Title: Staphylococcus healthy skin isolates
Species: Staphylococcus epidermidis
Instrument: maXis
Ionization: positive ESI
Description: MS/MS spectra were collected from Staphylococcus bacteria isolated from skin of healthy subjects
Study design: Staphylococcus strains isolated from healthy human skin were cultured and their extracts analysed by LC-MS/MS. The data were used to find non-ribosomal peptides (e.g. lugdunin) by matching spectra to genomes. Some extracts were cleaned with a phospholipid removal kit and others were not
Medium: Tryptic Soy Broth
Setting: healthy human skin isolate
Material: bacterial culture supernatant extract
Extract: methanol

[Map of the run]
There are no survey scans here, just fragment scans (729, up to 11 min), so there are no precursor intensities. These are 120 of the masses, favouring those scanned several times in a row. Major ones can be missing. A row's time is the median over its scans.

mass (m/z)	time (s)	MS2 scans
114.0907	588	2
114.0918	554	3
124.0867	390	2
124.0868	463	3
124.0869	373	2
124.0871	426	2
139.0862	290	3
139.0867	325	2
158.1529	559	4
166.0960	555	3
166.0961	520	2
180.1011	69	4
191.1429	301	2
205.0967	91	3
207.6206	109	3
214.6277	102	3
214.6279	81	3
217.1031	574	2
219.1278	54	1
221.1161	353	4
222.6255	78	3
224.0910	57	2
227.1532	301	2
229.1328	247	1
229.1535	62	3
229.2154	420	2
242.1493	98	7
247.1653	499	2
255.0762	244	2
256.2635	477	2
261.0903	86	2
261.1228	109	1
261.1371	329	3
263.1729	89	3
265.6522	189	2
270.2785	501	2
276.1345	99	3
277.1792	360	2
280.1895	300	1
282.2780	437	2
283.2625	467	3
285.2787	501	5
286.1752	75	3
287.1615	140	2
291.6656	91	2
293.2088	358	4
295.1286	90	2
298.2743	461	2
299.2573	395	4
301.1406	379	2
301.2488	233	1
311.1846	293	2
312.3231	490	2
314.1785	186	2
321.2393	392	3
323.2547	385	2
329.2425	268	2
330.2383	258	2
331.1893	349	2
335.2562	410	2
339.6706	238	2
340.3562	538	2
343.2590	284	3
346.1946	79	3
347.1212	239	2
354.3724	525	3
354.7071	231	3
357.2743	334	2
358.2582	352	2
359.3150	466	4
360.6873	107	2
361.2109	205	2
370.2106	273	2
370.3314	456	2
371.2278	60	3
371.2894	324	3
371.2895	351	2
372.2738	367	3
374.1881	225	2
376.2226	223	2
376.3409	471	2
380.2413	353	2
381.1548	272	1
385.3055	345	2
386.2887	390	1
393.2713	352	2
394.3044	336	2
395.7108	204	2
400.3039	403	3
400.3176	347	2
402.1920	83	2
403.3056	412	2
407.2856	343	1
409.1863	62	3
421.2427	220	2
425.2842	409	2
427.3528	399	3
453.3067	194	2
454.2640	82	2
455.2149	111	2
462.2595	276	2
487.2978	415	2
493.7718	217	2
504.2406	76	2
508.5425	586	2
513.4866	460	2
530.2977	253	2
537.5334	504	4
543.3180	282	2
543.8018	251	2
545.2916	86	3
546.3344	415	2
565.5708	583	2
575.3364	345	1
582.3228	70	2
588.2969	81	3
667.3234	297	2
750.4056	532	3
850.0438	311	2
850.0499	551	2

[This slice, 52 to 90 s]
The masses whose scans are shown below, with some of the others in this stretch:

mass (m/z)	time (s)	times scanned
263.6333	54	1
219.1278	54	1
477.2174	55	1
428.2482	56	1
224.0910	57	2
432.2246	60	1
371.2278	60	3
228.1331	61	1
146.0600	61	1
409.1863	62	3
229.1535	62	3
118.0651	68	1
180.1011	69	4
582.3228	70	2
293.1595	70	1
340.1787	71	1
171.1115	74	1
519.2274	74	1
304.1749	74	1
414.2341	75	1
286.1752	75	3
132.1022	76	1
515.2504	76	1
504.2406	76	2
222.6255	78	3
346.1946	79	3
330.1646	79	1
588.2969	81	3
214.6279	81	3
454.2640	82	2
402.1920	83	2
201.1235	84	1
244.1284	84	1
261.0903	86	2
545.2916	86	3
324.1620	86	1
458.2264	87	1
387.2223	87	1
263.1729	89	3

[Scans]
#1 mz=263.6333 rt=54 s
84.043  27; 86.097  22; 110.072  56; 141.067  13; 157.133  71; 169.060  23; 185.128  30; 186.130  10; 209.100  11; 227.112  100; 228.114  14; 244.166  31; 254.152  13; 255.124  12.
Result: Not annotated.

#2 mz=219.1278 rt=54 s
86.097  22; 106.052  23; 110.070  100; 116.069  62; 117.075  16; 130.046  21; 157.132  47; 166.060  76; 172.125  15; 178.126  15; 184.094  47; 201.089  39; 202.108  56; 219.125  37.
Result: Possibly a dimer of the ion at 110.070. By mass alone: 86.097 C5H12N+. Possible markers: 86.097 (leucine or isoleucine immonium).

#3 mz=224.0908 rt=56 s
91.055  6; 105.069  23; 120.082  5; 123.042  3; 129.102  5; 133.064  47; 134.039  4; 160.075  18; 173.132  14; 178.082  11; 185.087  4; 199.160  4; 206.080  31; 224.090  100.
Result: Losses from the precursor: H2O to 206.080, CH2O2 + H2O to 160.075. Ion C11H14NO4+, likely [M+H]+ of C11H13NO4; structure open.
Possible structures for C11H13NO4 [M+H]+ (probability): CC1(C(=O)O)NCCc2cc(O)c(O)cc21 19%; 2-amino-3,5,6-trimethylterephthalic acid, Cc1c(C)c(C(=O)O)c(N)c(C)c1C(=O)O 4%; 5-amino-2,4,6-trimethylbenzene-1,3-dicarboxylic acid, Cc1c(N)c(C)c(C(=O)O)c(C)c1C(=O)O 3%; something else 74%

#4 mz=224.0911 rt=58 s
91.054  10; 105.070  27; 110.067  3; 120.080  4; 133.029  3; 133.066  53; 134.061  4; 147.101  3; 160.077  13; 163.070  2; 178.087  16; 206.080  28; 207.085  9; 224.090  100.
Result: Ion C11H14NO4+, likely [M+H]+ of C11H13NO4; structure open.
Possible structures for C11H13NO4 [M+H]+ (probability): CC1(C(=O)O)NCCc2cc(O)c(O)cc21 39%; something else 61%

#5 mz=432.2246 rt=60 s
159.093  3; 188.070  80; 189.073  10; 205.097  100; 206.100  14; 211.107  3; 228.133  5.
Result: Tentatively CC(C)CC(NC(=O)C(N)CC(N)=O)C(=O)NC(Cc1c[nH]c2ccccc12)C(=O)O or a related isomer (C21H29N5O5, [M+H]+). Class: Polypeptides.
Possible structures for C21H29N5O5 [M+H]+ (probability): CC(C)CC(NC(=O)C(N)CC(N)=O)C(=O)NC(Cc1c[nH]c2ccccc12)C(=O)O 23%; CCC(C)C(NC(=O)C(N)CC(N)=O)C(=O)NC(Cc1c[nH]c2ccccc12)C(=O)O 7%; something else 70%

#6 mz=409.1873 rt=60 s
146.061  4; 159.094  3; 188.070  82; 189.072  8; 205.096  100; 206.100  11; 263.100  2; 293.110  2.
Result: Fragments: 205.096 C11H13N2O2+, 188.070 C11H10NO2+. Ion formula C22H25N4O4+; adduct and structure open. Class: Indoles and derivatives.

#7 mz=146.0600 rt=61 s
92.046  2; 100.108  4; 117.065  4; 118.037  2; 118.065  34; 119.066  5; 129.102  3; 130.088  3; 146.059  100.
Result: Losses from the precursor: CO to 118.065. Ion formula C9H8NO+; adduct and structure open. A better scan would help confirm this.

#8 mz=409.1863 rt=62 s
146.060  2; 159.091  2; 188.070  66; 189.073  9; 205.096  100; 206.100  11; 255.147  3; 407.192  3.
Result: Fragments: 205.096 C11H13N2O2+, 188.070 C11H10NO2+. Ion formula C22H25N4O4+; adduct and structure open. Class: Indoles and derivatives.

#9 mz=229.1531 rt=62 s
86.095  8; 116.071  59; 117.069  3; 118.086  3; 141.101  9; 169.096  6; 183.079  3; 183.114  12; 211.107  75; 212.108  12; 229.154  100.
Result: Ion C11H21N2O3+, likely [M+H]+ of C11H20N2O3; structure open.

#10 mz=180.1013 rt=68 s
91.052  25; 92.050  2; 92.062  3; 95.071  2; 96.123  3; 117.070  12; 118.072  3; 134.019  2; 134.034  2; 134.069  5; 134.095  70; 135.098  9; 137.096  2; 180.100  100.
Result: Losses from the precursor: CH2O2 to 134.095. [M+H]+ of C10H13NO2, probably Homophenylalanine, NC(CCc1ccccc1)C(=O)O. Class: Carboxylic acids and derivatives.
Possible structures for C10H13NO2 [M+H]+ (probability): Homophenylalanine, NC(CCc1ccccc1)C(=O)O 79%; something else 21%

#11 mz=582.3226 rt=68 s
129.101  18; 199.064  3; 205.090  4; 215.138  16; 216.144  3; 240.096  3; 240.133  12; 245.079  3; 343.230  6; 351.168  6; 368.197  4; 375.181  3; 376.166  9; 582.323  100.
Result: Ion C26H44N7O8+, likely [M+H]+ of C26H43N7O8; structure open. A better scan would help confirm this.
Possible structures for C26H43N7O8 [M+H]+ (probability): CC(C)C(NC(=O)C1CCCN1C(=O)C(CCCCN)NC(=O)C(CCC(N)=O)NC(=O)C1CCC(=O)N1)C(=O)O (in silico) 11%; something else 89%

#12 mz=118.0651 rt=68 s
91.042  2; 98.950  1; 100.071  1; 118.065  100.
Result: Tentative composition C8H8N+.

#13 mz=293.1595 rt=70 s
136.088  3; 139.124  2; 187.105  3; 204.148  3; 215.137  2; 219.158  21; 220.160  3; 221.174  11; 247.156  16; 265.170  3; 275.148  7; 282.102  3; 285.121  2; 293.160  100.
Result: Losses from the precursor: H2O to 275.148, CH2O2 to 247.156, C2H2O3 to 219.158. Tentative composition C14H21N4O3+.

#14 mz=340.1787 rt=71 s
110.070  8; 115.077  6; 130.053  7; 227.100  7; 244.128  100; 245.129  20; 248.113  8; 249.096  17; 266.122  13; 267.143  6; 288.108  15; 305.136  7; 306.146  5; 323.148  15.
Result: Tentative composition C18H22N5O2+. A better scan would help confirm this. Much of the strong signal is not assigned to this ion.

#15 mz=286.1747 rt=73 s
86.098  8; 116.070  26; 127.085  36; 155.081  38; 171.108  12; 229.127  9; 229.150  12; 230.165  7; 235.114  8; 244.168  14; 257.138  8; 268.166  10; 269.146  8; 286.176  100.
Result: Losses from the precursor: NH3 to 269.146, H2O to 268.166. Tentative composition C13H24N3O4+.
Possible structures for C13H23N3O4 [M+H]+ (probability): CC(C)CC(N)C(=O)NCC(=O)N1CCCC1C(=O)O 14%; Gly-Pro-Leu, CC(C)CC(NC(=O)C1CCCN1C(=O)CN)C(=O)O 6%; something else 80%

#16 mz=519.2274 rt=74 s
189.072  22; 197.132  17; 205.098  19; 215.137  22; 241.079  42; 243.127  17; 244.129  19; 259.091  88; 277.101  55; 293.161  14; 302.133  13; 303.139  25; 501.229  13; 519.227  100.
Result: Ion C21H35N4O11+, likely [M+H]+ of C21H34N4O11; structure open. Class: Polypeptides. A better scan would help confirm this.

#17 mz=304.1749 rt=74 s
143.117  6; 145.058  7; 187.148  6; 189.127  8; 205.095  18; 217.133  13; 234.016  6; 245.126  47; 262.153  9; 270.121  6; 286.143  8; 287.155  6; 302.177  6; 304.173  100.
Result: Tentatively N=C(N)NCCCC1NC(=O)C(Cc2ccccc2)NC1=O or a related isomer (C15H21N5O2, [M+H]+). A better scan would help confirm this.

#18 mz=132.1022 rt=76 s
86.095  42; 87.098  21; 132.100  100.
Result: Ion C6H14NO2+, likely [M+H]+ of C6H13NO2; structure open. Class: Carboxylic acids and derivatives. A better scan would help confirm this.
Possible structures for C6H13NO2 [M+H]+ (probability): Isoleucine, CCC(C)C(N)C(=O)O 27%; Leucine, CC(C)CC(N)C(=O)O 4%; something else 69%

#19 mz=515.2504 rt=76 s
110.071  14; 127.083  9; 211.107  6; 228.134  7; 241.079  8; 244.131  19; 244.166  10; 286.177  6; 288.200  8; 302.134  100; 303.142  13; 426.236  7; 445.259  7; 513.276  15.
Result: Ion C21H35N6O9+, likely [M+H]+ of C21H34N6O9; structure open. A better scan would help confirm this.

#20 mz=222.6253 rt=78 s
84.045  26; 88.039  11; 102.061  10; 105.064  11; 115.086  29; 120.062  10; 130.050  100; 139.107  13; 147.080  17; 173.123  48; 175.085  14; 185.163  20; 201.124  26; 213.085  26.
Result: No confident match or formula.

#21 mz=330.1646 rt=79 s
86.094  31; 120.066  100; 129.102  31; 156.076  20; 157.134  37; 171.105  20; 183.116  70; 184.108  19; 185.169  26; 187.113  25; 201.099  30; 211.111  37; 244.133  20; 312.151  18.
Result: Losses from the precursor: C6H10O4 to 184.108. Tentative composition C14H24N3O6+. A better scan would help confirm this.

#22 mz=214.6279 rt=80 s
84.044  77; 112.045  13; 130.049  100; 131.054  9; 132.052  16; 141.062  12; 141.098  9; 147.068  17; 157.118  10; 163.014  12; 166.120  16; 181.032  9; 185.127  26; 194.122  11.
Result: Unknown.

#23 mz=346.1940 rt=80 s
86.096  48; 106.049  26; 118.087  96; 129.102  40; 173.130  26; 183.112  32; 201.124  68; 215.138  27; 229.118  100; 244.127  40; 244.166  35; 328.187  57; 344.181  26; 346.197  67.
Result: Tentatively Glu-Val-Val, CC(C)C(NC(=O)C(NC(=O)C(N)CCC(=O)O)C(C)C)C(=O)O or a related isomer (C15H27N3O6, [M+H]+).
Possible structures for C15H27N3O6 [M+H]+ (probability): Glu-Val-Val, CC(C)C(NC(=O)C(NC(=O)C(N)CCC(=O)O)C(C)C)C(=O)O 36%; something else 64%

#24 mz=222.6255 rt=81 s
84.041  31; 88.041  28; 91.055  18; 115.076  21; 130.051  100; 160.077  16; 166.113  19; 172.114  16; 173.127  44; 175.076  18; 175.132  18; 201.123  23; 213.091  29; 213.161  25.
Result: No annotation.

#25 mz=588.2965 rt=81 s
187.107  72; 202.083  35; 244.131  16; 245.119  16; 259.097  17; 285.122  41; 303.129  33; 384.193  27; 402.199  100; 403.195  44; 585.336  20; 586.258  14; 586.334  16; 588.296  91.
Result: Tentative composition C24H42N7O10+. A better scan would help confirm this.

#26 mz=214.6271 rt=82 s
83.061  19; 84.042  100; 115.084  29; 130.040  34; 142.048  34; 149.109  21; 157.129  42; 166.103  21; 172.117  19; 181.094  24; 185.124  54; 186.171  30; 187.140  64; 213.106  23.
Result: No annotation.

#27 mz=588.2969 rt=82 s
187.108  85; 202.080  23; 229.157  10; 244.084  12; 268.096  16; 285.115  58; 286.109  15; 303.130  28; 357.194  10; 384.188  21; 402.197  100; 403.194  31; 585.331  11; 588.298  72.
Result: Peaks explained: 229.157 C16H21O+, 187.108 C8H15N2O3+. Tentative composition C24H42N7O10+.

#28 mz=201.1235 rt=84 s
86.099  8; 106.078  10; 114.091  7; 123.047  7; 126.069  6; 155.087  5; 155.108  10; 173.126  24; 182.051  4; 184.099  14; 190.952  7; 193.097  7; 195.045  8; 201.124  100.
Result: Losses from the precursor: NH3 to 184.099. Tentative composition C9H17N2O3+. A better scan would help confirm this.

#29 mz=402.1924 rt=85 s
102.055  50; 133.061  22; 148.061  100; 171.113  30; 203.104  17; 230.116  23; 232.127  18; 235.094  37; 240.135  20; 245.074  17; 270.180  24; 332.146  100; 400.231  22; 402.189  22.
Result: By mass alone: 102.055 C4H8NO2+.

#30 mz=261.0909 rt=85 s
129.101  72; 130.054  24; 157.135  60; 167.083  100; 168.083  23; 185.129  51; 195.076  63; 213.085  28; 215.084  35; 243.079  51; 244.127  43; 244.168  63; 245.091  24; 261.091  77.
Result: Losses from the precursor: H2O to 243.079, CH2O2 to 215.084. Tentative composition C10H17N2O4S+. A better scan would help confirm this.

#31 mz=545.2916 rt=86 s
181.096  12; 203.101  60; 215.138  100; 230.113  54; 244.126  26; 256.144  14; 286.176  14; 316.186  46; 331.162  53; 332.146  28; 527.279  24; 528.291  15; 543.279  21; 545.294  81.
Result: Ion C23H41N6O9+, likely [M+H]+ of C23H40N6O9; structure open.
Possible structures for C23H40N6O9 [M+H]+ (probability): CC(C)C(NC(=O)C1CCCN1C(=O)C(NC(=O)C(CCC(N)=O)NC(=O)C(N)C(C)O)C(C)O)C(=O)O (in silico) 11%; CCC(C)C(N)C(=O)NC(C(=O)NC(C(=O)NC(CC(N)=O)C(=O)N1CCCC1C(=O)O)C(C)O)C(C)O 9%; something else 80%

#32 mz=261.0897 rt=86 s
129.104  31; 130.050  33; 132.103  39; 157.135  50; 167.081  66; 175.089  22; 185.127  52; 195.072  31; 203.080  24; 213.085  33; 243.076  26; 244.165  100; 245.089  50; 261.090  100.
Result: Losses from the precursor: CH4S to 213.085, C3H2O3 to 175.089. Tentative composition C10H17N2O4S+. A better scan would help confirm this.

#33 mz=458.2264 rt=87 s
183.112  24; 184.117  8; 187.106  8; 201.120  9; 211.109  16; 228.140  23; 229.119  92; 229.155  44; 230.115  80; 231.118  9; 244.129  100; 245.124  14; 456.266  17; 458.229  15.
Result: Peaks explained: 244.129 C10H18N3O4+, 229.155 C11H21N2O3+, 229.119 C10H17N2O4+, 183.112 C9H15N2O2+. Ion C19H32N5O8+, likely [M+H]+ of C19H31N5O8; structure open.
Possible structures for C19H31N5O8 [M+H]+ (probability): CC(C)C(NC(=O)C(N)CCC(=O)O)C(=O)N1CCCC1C(=O)NC(CC(N)=O)C(=O)O (in silico) 16%; something else 84%

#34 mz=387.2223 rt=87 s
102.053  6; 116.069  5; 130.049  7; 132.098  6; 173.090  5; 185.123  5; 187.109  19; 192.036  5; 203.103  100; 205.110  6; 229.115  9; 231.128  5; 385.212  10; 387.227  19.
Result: Ion C17H31N4O6+, likely [M+H]+ of C17H30N4O6; structure open. A better scan would help confirm this.

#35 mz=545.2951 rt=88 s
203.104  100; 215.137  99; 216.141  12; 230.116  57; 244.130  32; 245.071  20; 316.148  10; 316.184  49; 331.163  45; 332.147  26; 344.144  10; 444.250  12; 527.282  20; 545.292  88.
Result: Fragments: 331.163 C13H23N4O6+, 244.130 C10H18N3O4+. Ion C23H41N6O9+, likely [M+H]+ of C23H40N6O9; structure open.
Possible structures for C23H40N6O9 [M+H]+ (probability): CC(C)C(NC(=O)C1CCCN1C(=O)C(NC(=O)C(CCC(N)=O)NC(=O)C(N)C(C)O)C(C)O)C(=O)O (in silico) 11%; CCC(C)C(N)C(=O)NC(C(=O)NC(C(=O)NC(CC(N)=O)C(=O)N1CCCC1C(=O)O)C(C)O)C(C)O 9%; something else 80%

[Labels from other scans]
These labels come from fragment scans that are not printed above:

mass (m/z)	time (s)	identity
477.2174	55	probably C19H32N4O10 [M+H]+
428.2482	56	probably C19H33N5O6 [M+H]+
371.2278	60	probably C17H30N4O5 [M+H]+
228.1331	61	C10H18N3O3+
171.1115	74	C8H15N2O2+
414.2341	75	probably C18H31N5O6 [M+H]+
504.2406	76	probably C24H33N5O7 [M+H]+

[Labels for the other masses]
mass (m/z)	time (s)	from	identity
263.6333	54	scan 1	no label
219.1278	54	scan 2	no label
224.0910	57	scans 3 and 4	probably C11H13NO4 [M+H]+
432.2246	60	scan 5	tentatively CC(C)CC(NC(=O)C(N)CC(N)=O)C(=O)NC(Cc1c[nH]c2ccccc12)C(=O)O or an isomer, C21H29N5O5 [M+H]+
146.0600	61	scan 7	probably C9H8NO+
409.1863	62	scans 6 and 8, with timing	C22H25N4O4+, though it may just be [M+K]+ of the molecule that gives 371.2278 (C17H30N4O5)
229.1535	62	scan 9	probably C11H20N2O3 [M+H]+
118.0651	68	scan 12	tentatively C8H8N+
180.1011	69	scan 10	likely Homophenylalanine, C10H13NO2 [M+H]+
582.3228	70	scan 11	probably C26H43N7O8 [M+H]+
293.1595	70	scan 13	tentatively C14H21N4O3+
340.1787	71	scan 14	tentatively C18H22N5O2+ (the spectrum may be mixed)
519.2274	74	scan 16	probably C21H34N4O11 [M+H]+
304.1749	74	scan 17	tentatively N=C(N)NCCCC1NC(=O)C(Cc2ccccc2)NC1=O or an isomer, C15H21N5O2 [M+H]+
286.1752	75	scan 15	tentatively C13H24N3O4+
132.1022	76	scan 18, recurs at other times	probably C6H13NO2 [M+H]+ (perhaps background, or a peak's tail)
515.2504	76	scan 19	probably C21H34N6O9 [M+H]+
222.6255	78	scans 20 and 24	no label
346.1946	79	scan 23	tentatively Glu-Val-Val or an isomer, C15H27N3O6 [M+H]+
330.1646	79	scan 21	tentatively C14H24N3O6+
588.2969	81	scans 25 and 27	tentatively C24H42N7O10+
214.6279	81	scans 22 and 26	no label
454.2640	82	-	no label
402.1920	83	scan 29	no label
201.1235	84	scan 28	tentatively C9H17N2O3+
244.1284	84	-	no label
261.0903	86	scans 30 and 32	tentatively C10H17N2O4S+
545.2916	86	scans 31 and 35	probably C23H40N6O9 [M+H]+
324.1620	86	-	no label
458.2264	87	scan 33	probably C19H31N5O8 [M+H]+
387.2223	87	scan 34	probably C17H30N4O6 [M+H]+
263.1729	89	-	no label